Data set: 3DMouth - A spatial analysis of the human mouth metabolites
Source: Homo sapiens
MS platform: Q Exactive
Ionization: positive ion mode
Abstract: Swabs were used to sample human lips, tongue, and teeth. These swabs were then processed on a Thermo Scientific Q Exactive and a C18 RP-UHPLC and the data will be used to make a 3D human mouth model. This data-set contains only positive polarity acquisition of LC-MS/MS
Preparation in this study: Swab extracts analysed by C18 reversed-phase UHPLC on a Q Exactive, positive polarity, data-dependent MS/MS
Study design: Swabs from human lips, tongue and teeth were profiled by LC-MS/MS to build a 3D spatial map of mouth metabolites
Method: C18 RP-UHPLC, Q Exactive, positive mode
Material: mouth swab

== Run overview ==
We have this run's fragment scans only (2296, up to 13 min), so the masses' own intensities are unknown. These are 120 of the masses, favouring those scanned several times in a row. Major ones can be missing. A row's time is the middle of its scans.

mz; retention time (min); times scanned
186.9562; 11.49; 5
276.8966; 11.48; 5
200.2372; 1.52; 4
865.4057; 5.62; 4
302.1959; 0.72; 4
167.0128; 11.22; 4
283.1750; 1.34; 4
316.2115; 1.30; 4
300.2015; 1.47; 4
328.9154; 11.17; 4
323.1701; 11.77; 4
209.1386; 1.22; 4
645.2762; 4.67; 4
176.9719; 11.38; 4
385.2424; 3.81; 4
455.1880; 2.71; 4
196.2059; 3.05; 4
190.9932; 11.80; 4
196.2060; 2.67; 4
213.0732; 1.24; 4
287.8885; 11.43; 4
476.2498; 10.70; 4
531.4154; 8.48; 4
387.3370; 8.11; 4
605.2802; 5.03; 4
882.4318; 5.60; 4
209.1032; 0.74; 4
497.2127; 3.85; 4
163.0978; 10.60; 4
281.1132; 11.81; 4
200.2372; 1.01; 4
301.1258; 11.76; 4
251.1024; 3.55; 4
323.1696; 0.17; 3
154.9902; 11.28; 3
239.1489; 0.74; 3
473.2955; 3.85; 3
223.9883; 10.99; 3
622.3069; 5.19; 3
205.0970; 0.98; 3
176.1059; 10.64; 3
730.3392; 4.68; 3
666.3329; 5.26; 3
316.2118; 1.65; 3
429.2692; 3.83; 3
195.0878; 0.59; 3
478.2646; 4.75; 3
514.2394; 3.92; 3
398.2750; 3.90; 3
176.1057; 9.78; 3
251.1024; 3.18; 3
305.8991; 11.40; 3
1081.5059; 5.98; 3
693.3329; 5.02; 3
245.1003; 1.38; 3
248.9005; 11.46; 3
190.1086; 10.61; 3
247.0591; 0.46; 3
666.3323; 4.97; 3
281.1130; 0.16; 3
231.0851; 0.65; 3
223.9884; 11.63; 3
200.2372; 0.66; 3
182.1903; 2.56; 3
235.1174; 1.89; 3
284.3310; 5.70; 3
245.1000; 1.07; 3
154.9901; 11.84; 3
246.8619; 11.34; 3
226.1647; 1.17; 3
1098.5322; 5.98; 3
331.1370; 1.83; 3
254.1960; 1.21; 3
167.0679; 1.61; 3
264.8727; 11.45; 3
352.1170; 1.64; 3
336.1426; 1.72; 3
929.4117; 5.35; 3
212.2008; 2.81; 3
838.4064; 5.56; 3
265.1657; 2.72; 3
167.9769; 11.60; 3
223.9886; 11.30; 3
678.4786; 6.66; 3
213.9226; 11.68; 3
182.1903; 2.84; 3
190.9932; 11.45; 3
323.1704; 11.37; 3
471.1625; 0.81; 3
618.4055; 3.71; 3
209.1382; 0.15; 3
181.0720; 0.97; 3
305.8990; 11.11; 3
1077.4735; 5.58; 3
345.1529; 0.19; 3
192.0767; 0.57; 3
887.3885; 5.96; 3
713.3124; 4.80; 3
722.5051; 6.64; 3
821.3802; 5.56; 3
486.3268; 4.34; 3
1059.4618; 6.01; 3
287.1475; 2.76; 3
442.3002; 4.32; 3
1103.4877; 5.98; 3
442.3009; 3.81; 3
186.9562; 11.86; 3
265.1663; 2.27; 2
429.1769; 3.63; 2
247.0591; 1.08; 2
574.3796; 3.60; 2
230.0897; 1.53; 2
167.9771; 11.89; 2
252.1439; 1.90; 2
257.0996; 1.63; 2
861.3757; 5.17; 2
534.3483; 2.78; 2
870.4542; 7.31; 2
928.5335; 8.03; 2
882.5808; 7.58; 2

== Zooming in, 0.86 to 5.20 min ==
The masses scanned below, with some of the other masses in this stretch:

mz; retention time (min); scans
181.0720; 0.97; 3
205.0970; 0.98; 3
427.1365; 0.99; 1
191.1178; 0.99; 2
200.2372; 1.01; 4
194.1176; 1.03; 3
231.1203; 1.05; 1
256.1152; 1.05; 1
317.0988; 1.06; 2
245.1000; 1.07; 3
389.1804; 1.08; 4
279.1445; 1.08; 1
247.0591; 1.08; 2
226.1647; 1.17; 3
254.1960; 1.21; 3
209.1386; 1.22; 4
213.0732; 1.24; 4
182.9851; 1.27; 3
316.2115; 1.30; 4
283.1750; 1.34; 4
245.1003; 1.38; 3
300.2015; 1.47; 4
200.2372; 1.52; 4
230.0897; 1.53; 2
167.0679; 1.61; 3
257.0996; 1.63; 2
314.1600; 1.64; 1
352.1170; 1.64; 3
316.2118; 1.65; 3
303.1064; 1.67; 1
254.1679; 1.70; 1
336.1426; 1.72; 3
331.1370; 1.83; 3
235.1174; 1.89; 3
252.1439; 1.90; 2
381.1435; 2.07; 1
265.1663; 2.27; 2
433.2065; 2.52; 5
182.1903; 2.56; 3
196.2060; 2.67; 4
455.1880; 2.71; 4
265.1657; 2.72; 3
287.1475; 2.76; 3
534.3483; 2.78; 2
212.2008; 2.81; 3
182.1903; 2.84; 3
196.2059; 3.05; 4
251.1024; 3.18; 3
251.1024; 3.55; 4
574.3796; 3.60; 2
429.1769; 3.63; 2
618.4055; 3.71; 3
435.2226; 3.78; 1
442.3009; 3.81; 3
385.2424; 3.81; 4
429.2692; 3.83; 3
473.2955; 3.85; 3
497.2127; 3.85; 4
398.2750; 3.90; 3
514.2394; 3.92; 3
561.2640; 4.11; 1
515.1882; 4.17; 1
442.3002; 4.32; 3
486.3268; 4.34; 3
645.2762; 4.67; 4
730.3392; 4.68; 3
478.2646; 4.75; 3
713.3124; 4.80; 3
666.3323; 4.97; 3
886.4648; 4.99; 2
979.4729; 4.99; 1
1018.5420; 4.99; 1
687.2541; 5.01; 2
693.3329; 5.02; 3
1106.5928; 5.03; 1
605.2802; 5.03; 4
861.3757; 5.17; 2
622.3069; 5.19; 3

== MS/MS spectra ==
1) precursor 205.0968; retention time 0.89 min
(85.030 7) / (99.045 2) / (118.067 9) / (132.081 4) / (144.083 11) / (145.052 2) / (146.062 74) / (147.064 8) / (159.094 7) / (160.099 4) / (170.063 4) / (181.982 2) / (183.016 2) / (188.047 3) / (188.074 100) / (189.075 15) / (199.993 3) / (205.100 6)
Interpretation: Best ion formula, uncertain: C11H13N2O2+. A better scan would help confirm this.

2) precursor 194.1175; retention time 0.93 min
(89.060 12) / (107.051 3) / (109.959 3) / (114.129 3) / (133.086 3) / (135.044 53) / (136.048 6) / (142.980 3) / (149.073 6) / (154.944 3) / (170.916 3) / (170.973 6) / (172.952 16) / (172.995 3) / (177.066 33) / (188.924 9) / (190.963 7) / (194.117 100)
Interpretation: Ion formula C11H16NO2+; adduct and structure open.

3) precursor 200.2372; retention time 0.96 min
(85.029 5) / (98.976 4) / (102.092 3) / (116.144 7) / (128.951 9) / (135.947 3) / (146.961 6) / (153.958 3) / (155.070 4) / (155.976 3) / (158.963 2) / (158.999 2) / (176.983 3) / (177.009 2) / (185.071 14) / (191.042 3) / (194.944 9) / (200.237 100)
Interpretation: Ion formula C13H30N+; adduct and structure open.

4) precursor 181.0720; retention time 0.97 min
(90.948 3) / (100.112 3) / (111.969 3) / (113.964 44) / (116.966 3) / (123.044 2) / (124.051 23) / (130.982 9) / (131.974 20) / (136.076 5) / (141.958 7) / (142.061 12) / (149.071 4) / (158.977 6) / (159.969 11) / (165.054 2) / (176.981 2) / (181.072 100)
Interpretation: Ion formula C7H9N4O2+; adduct and structure open.

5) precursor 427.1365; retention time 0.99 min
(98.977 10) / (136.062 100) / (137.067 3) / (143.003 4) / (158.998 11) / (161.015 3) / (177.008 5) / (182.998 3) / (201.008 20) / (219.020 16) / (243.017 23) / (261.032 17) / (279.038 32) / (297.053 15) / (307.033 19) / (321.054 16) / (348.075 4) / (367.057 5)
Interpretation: Best ion formula, uncertain: C18H28KO9+. Another ion of the same compound would help confirm this. Some main peaks are unassigned, so the spectrum may be mixed.

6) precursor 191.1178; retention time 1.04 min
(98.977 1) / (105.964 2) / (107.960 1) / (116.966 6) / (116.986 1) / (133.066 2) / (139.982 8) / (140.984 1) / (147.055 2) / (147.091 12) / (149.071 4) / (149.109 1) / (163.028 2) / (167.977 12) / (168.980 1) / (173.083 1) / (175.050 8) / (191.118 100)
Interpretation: Best ion formula, uncertain: C11H15N2O+. A better scan would help confirm this.

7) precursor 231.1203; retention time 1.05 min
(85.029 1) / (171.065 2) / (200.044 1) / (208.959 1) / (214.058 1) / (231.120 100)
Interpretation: Best ion formula, uncertain: C9H20NaO5+. A better scan would help confirm this.

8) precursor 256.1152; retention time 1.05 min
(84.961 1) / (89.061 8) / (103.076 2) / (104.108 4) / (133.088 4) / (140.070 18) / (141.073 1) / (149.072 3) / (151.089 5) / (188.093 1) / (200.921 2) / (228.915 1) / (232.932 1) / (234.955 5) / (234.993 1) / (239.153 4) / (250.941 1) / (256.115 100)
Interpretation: C10H19NNaO5+; most likely C10H19NO5 as [M+Na]+. No structure assigned. A better scan would help confirm this.
Peak formulas, by exact mass: 256.115 = C10H19NNaO5+ (precursor); 188.093 = C8H14NO4+ (loss of C2H5NaO); 104.108 = C5H14NO+; 103.076 = C5H11O2+; 89.061 = C4H9O2+

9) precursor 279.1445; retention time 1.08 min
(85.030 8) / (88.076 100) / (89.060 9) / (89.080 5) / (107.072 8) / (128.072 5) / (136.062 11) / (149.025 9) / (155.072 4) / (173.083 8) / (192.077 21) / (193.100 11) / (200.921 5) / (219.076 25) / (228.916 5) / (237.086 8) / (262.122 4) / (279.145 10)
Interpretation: C13H19N4O3+; most likely C13H18N4O3 as [M+H]+. No structure assigned.
Peak formulas, by exact mass: 279.145 = C13H19N4O3+ (precursor); 262.122 = C13H16N3O3+ (loss of NH3); 219.076 = C11H11N2O3+ (loss of C2H8N2); 192.077 = C9H10N3O2+ (loss of C4H9NO); 128.072 = C6H10NO2+; 107.072 = C4H11O3+; 88.076 = C4H10NO+; 85.030 = C4H5O2+

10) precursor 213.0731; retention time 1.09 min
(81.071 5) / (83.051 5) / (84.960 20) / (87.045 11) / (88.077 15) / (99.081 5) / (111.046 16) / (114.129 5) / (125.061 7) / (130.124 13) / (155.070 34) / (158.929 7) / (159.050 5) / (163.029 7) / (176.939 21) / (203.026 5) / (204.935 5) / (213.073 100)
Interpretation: Best ion formula, uncertain: C8H14NaO5+. A better scan would help confirm this.

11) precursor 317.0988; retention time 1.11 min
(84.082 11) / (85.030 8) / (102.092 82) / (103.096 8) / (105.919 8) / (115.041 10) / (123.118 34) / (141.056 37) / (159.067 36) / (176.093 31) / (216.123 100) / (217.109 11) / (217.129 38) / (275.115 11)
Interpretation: Comes out with scan 9, and together they fit one molecule, C13H18N4O3, as [M+H]+ there and [M+K]+ here. From this scan alone: Low-mass fragments fit 123.118 C9H15+, 85.030 C4H5O2+, 84.082 C5H10N+.

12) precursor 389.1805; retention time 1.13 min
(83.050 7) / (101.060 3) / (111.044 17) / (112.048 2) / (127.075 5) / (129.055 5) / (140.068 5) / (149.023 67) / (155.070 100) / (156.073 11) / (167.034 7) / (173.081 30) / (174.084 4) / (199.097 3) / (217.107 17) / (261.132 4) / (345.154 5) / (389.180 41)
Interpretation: [M+H]+ of C18H28O9; best candidate, uncertain: 1,4,7,14,17-pentaoxacyclotricosane-8,13,18,23-tetrone, O=C1CCCCC(=O)OCCOC(=O)CCCCC(=O)OCCOCCO1.
Peak formulas, by exact mass: 389.180 = C18H29O9+ (precursor); 345.154 = C16H25O8+ (loss of C2H4O); 261.132 = C12H21O6+; 217.107 = C10H17O5+; 167.034 = C8H7O4+; 149.023 = C8H5O3+; 129.055 = C6H9O3+; 127.075 = C7H11O2+; 111.044 = C6H7O2+; 83.050 = C5H7O+
Candidates for C18H28O9 [M+H]+, with the chance of each: 0.65 1,4,7,14,17-pentaoxacyclotricosane-8,13,18,23-tetrone, O=C1CCCCC(=O)OCCOC(=O)CCCCC(=O)OCCOCCO1; 0.35 none of these

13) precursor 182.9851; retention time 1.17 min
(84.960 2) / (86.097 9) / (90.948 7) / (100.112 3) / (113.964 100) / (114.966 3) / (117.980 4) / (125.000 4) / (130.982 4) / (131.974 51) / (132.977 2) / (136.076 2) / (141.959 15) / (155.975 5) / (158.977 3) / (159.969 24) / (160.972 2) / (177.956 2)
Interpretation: Reads as inorganic or metal-containing ion.

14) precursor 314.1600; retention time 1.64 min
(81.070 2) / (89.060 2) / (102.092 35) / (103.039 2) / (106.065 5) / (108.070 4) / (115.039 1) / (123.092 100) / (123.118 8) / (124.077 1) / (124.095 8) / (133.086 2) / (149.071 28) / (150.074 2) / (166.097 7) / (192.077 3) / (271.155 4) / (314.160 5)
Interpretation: Low-mass fragments fit 123.118 C9H15+.

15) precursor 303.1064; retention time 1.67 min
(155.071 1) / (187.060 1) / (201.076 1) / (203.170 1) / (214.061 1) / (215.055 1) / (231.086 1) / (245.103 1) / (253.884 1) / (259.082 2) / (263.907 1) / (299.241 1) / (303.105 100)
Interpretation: C11H20NaO8+; most likely C11H20O8 as [M+Na]+. No structure assigned. A better scan would help confirm this.

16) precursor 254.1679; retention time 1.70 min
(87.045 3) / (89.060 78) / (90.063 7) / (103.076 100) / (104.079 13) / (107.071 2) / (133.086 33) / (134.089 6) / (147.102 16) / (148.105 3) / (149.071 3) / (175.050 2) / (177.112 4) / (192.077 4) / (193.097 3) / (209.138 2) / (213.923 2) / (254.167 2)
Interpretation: [M+H]+ of C11H24O6; a weak lead is 2,5,8,11,14-Pentaoxahexadecan-16-ol, COCCOCCOCCOCCOCCO or something close to it. Likely class: Organooxygen compounds. The selected precursor is its M+1 isotope peak.

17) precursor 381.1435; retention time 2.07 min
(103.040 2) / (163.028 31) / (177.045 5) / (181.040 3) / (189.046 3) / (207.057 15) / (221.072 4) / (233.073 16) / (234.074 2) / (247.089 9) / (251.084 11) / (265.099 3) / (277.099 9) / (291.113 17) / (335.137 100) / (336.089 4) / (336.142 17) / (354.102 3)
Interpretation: Best ion formula, uncertain: C21H21N2O5+.
Peak formulas, by exact mass: 335.137 = C20H19N2O3+ (loss of CH2O2); 291.113 = C18H15N2O2+ (loss of C3H6O3); 277.099 = C17H13N2O2+; 247.089 = C16H11N2O+; 233.073 = C15H9N2O+; 207.057 = C13H7N2O+

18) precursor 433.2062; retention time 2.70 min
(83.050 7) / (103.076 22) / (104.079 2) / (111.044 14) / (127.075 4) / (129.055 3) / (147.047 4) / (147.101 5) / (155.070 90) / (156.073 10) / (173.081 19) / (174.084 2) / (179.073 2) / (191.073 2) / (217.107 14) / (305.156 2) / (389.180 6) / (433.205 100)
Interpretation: C18H34NaO10+; most likely C18H34O10 as [M+Na]+. No structure assigned. Another ion of the same compound would help confirm this.
Peak formulas, by exact mass: 433.205 = C18H34NaO10+ (precursor); 147.101 = C7H15O3+; 127.075 = C7H11O2+; 111.044 = C6H7O2+; 103.076 = C5H11O2+; 83.050 = C5H7O+

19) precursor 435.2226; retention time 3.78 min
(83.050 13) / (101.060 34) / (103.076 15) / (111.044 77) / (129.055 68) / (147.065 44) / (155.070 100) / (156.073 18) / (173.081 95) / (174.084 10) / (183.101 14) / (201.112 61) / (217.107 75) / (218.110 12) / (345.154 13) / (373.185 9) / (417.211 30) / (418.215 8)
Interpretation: C20H35O10+; most likely C20H34O10 as [M+H]+. No structure assigned. Likely class: Carboxylic acids and derivatives.
Peak formulas, by exact mass: 417.211 = C20H33O9+ (loss of H2O); 373.185 = C18H29O8+ (loss of C2H6O2); 345.154 = C16H25O8+ (loss of C4H10O2); 217.107 = C10H17O5+; 201.112 = C10H17O4+; 183.101 = C10H15O3+; 147.065 = C6H11O4+; 129.055 = C6H9O3+; 111.044 = C6H7O2+; 103.076 = C5H11O2+; 101.060 = C5H9O2+; 83.050 = C5H7O+

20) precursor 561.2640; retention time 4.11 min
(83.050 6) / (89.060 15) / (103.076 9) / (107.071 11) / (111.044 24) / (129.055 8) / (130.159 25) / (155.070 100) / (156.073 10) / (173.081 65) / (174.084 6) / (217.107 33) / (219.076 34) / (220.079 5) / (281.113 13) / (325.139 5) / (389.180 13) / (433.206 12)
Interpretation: Low-mass fragments fit 130.159 C8H20N+, 107.071 C4H11O3+, 89.060 C4H9O2+.

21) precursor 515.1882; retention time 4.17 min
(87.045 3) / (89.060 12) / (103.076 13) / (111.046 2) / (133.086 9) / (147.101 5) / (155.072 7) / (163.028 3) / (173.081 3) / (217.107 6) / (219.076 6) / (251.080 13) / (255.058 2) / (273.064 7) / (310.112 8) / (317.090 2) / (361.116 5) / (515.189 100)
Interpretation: C22H36KO11+; most likely C22H36O11 as [M+K]+. No structure assigned. Likely class: Carboxylic acids and derivatives. Another ion of the same compound would help confirm this.
Peak formulas, by exact mass: 515.189 = C22H36KO11+ (precursor); 361.116 = C15H21O10+; 317.090 = C13H17O9+; 255.058 = C17H12K+; 217.107 = C10H17O5+; 147.101 = C7H15O3+; 111.046 = C6H7O2+; 103.076 = C5H11O2+; 89.060 = C4H9O2+; 87.045 = C4H7O2+

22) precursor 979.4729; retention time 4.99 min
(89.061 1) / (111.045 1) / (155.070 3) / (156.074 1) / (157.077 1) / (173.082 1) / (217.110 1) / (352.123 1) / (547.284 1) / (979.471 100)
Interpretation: Best ion formula, uncertain: C44H76NaO22+. Another ion of the same compound would help confirm this.
Peak formulas, by exact mass: 979.471 = C44H76NaO22+ (precursor); 547.284 = C28H44NaO9+; 217.110 = C10H17O5+; 111.045 = C6H7O2+; 89.061 = C4H9O2+

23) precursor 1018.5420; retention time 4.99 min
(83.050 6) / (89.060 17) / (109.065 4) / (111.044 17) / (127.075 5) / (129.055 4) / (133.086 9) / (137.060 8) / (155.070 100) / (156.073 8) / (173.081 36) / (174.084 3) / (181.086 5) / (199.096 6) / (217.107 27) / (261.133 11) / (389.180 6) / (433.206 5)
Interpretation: Best ion formula, uncertain: C46H84NO23+.
Peak formulas, by exact mass: 389.180 = C18H29O9+; 261.133 = C12H21O6+; 217.107 = C10H17O5+; 199.096 = C10H15O4+; 181.086 = C10H13O3+; 137.060 = C8H9O2+; 127.075 = C7H11O2+; 111.044 = C6H7O2+; 89.060 = C4H9O2+; 83.050 = C5H7O+

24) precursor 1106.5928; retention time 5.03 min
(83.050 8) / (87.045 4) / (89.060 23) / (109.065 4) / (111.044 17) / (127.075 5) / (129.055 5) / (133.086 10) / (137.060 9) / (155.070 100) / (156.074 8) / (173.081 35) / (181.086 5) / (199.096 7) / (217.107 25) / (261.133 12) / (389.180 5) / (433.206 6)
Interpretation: C50H92NO25+; most likely C50H88O25 as [M+NH4]+. No structure assigned.
Peak formulas, by exact mass: 389.180 = C18H29O9+; 261.133 = C12H21O6+; 217.107 = C10H17O5+; 199.096 = C10H15O4+; 181.086 = C10H13O3+; 137.060 = C8H9O2+; 129.055 = C6H9O3+; 127.075 = C7H11O2+; 111.044 = C6H7O2+; 109.065 = C7H9O+; 89.060 = C4H9O2+; 87.045 = C4H7O2+; 83.050 = C5H7O+

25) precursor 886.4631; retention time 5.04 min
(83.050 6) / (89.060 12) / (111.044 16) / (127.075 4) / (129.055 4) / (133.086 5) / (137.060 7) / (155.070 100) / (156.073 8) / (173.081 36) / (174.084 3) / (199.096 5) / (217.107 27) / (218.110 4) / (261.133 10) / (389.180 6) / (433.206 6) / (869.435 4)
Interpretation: Best ion formula, uncertain: C40H72NO20+.
Peak formulas, by exact mass: 869.435 = C40H69O20+ (loss of NH3); 389.180 = C18H29O9+; 261.133 = C12H21O6+; 217.107 = C10H17O5+; 199.096 = C10H15O4+; 137.060 = C8H9O2+; 127.075 = C7H11O2+; 111.044 = C6H7O2+; 89.060 = C4H9O2+; 83.050 = C5H7O+

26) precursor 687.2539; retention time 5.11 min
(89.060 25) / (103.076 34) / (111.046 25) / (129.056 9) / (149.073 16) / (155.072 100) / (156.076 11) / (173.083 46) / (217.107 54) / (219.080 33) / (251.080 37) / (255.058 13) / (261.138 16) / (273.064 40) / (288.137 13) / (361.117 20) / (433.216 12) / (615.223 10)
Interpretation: Low-mass fragments fit 111.046 C6H7O2+, 89.060 C4H9O2+. Often a marker: 89.060 (polyethylene glycol unit); isomers are possible.

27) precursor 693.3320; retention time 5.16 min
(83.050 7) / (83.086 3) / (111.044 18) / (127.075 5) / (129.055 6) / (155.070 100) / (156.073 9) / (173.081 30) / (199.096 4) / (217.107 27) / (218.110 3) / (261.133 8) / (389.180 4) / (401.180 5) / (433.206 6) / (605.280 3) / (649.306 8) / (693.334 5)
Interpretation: C32H53O16+; most likely C32H52O16 as [M+H]+. No structure assigned.
Peak formulas, by exact mass: 693.334 = C32H53O16+ (precursor); 649.306 = C30H49O15+ (loss of C2H4O); 433.206 = C20H33O10+; 401.180 = C19H29O9+; 389.180 = C18H29O9+; 261.133 = C12H21O6+; 217.107 = C10H17O5+; 129.055 = C6H9O3+; 127.075 = C7H11O2+; 111.044 = C6H7O2+; 83.050 = C5H7O+

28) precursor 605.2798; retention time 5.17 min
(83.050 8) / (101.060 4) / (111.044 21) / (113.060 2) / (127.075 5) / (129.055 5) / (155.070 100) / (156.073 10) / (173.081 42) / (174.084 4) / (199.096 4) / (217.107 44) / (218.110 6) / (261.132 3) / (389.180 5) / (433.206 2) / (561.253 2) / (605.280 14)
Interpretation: C28H45O14+; most likely C28H44O14 as [M+H]+. No structure assigned.
Peak formulas, by exact mass: 605.280 = C28H45O14+ (precursor); 389.180 = C18H29O9+; 217.107 = C10H17O5+; 129.055 = C6H9O3+; 127.075 = C7H11O2+; 111.044 = C6H7O2+; 83.050 = C5H7O+

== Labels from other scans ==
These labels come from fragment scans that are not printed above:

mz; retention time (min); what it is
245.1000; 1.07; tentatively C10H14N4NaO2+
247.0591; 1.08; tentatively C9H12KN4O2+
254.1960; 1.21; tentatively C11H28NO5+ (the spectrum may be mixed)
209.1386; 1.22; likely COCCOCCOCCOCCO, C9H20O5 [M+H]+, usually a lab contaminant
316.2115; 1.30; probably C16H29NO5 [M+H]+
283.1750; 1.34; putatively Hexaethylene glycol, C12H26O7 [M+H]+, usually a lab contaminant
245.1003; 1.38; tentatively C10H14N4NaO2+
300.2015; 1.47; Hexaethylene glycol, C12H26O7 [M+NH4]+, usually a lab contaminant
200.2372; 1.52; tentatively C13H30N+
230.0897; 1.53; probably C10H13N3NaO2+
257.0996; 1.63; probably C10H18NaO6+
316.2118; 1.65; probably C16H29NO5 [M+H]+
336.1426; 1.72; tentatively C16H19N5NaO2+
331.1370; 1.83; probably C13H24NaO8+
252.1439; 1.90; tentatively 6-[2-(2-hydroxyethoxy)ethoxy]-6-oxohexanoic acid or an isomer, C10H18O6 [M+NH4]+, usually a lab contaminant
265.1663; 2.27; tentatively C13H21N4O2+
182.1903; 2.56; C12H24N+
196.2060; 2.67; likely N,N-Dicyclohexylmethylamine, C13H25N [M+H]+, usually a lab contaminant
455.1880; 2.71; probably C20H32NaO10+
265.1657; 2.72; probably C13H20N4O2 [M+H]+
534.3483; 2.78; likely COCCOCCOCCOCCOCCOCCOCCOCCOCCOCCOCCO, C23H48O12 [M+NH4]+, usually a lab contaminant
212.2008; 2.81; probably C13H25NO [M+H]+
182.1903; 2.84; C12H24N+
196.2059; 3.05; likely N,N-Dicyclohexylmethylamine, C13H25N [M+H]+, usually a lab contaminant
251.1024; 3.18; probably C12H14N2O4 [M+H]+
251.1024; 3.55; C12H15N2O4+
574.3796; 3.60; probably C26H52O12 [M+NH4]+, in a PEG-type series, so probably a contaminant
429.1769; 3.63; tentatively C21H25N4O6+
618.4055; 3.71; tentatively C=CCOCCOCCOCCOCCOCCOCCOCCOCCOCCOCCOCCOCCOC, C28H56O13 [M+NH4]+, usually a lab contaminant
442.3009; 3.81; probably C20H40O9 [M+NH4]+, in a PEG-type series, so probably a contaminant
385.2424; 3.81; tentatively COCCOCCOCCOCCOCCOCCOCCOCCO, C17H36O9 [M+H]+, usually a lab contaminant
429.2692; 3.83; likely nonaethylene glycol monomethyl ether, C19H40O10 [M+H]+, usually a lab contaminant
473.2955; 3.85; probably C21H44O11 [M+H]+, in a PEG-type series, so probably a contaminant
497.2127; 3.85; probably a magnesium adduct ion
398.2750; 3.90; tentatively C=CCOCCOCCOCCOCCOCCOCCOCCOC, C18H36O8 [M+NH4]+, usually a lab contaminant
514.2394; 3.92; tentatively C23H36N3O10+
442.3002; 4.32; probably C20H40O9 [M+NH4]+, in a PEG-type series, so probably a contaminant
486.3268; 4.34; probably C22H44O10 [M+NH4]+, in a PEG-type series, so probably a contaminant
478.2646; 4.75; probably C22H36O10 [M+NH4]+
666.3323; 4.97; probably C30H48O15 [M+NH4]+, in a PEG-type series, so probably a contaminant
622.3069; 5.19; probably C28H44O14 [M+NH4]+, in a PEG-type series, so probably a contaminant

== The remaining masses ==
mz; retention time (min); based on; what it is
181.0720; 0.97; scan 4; probably C7H9N4O2+
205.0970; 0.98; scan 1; tentatively C11H13N2O2+
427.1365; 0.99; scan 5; tentatively C18H28KO9+ (the spectrum may be mixed)
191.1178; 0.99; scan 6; tentatively C11H15N2O+
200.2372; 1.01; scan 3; probably C13H30N+
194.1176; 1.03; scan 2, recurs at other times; probably C11H16NO2+ (perhaps background, or a peak's tail)
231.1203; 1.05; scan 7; tentatively C9H20NaO5+
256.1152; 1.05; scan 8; probably C10H19NO5 [M+Na]+
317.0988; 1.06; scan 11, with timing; probably [M+K]+ of the molecule that gives 279.1445 (C13H18N4O3)
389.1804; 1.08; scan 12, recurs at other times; tentatively 1,4,7,14,17-pentaoxacyclotricosane-8,13,18,23-tetrone, C18H28O9 [M+H]+, usually a lab contaminant (perhaps background, or a peak's tail)
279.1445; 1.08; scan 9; probably C13H18N4O3 [M+H]+
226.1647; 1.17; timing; probably [M+NH4]+ of the molecule that gives 209.1386 (likely COCCOCCOCCOCCO), usually a lab contaminant
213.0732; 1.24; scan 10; tentatively C8H14NaO5+
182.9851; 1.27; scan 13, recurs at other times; probably an inorganic or metal-containing ion (perhaps background, or a peak's tail)
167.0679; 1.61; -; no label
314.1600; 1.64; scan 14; no label
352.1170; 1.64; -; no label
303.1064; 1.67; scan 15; probably C11H20O8 [M+Na]+
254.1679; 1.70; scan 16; perhaps an isotope peak of C11H25O6+
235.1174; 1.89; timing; probably [M+H]+ of the molecule that gives 252.1439 (C10H18O6), usually a lab contaminant
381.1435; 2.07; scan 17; tentatively C21H21N2O5+
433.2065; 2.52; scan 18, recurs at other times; probably C18H34O10 [M+Na]+ (perhaps background, or a peak's tail)
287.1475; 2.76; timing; probably [M+Na]+ of the molecule that gives 265.1657 (C13H20N4O2)
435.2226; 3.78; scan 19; probably C20H34O10 [M+H]+
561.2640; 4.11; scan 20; no label
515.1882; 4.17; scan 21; probably C22H36O11 [M+K]+
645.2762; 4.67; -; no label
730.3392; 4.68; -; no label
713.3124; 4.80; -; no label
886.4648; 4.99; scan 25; tentatively C40H72NO20+, in a PEG-type series, so probably a contaminant
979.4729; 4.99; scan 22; tentatively C44H76NaO22+
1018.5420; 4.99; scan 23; tentatively C46H84NO23+, in a PEG-type series, so probably a contaminant
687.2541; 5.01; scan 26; no label
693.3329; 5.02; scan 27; probably C32H52O16 [M+H]+, in a PEG-type series, so probably a contaminant
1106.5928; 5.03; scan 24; probably C50H88O25 [M+NH4]+, in a PEG-type series, so probably a contaminant
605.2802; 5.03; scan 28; probably C28H44O14 [M+H]+
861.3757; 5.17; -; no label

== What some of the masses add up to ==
- At 1.08 min, 2 masses probably come from one molecule, C13H18N4O3: 279.1445 [M+H]+ and 317.0988 [M+K]+.
- At 1.22 min, 2 masses probably come from one molecule, likely COCCOCCOCCOCCO (C9H20O5), usually a lab contaminant: 209.1386 [M+H]+ and 226.1647 [M+NH4]+.
- At 1.90 min, 2 masses probably come from one molecule, tentatively 6-[2-(2-hydroxyethoxy)ethoxy]-6-oxohexanoic acid or an isomer (C10H18O6), usually a lab contaminant: 252.1439 [M+NH4]+ and 235.1174 [M+H]+.
- At 2.72 min, 2 masses probably come from one molecule, C13H20N4O2: 265.1657 [M+H]+ and 287.1475 [M+Na]+.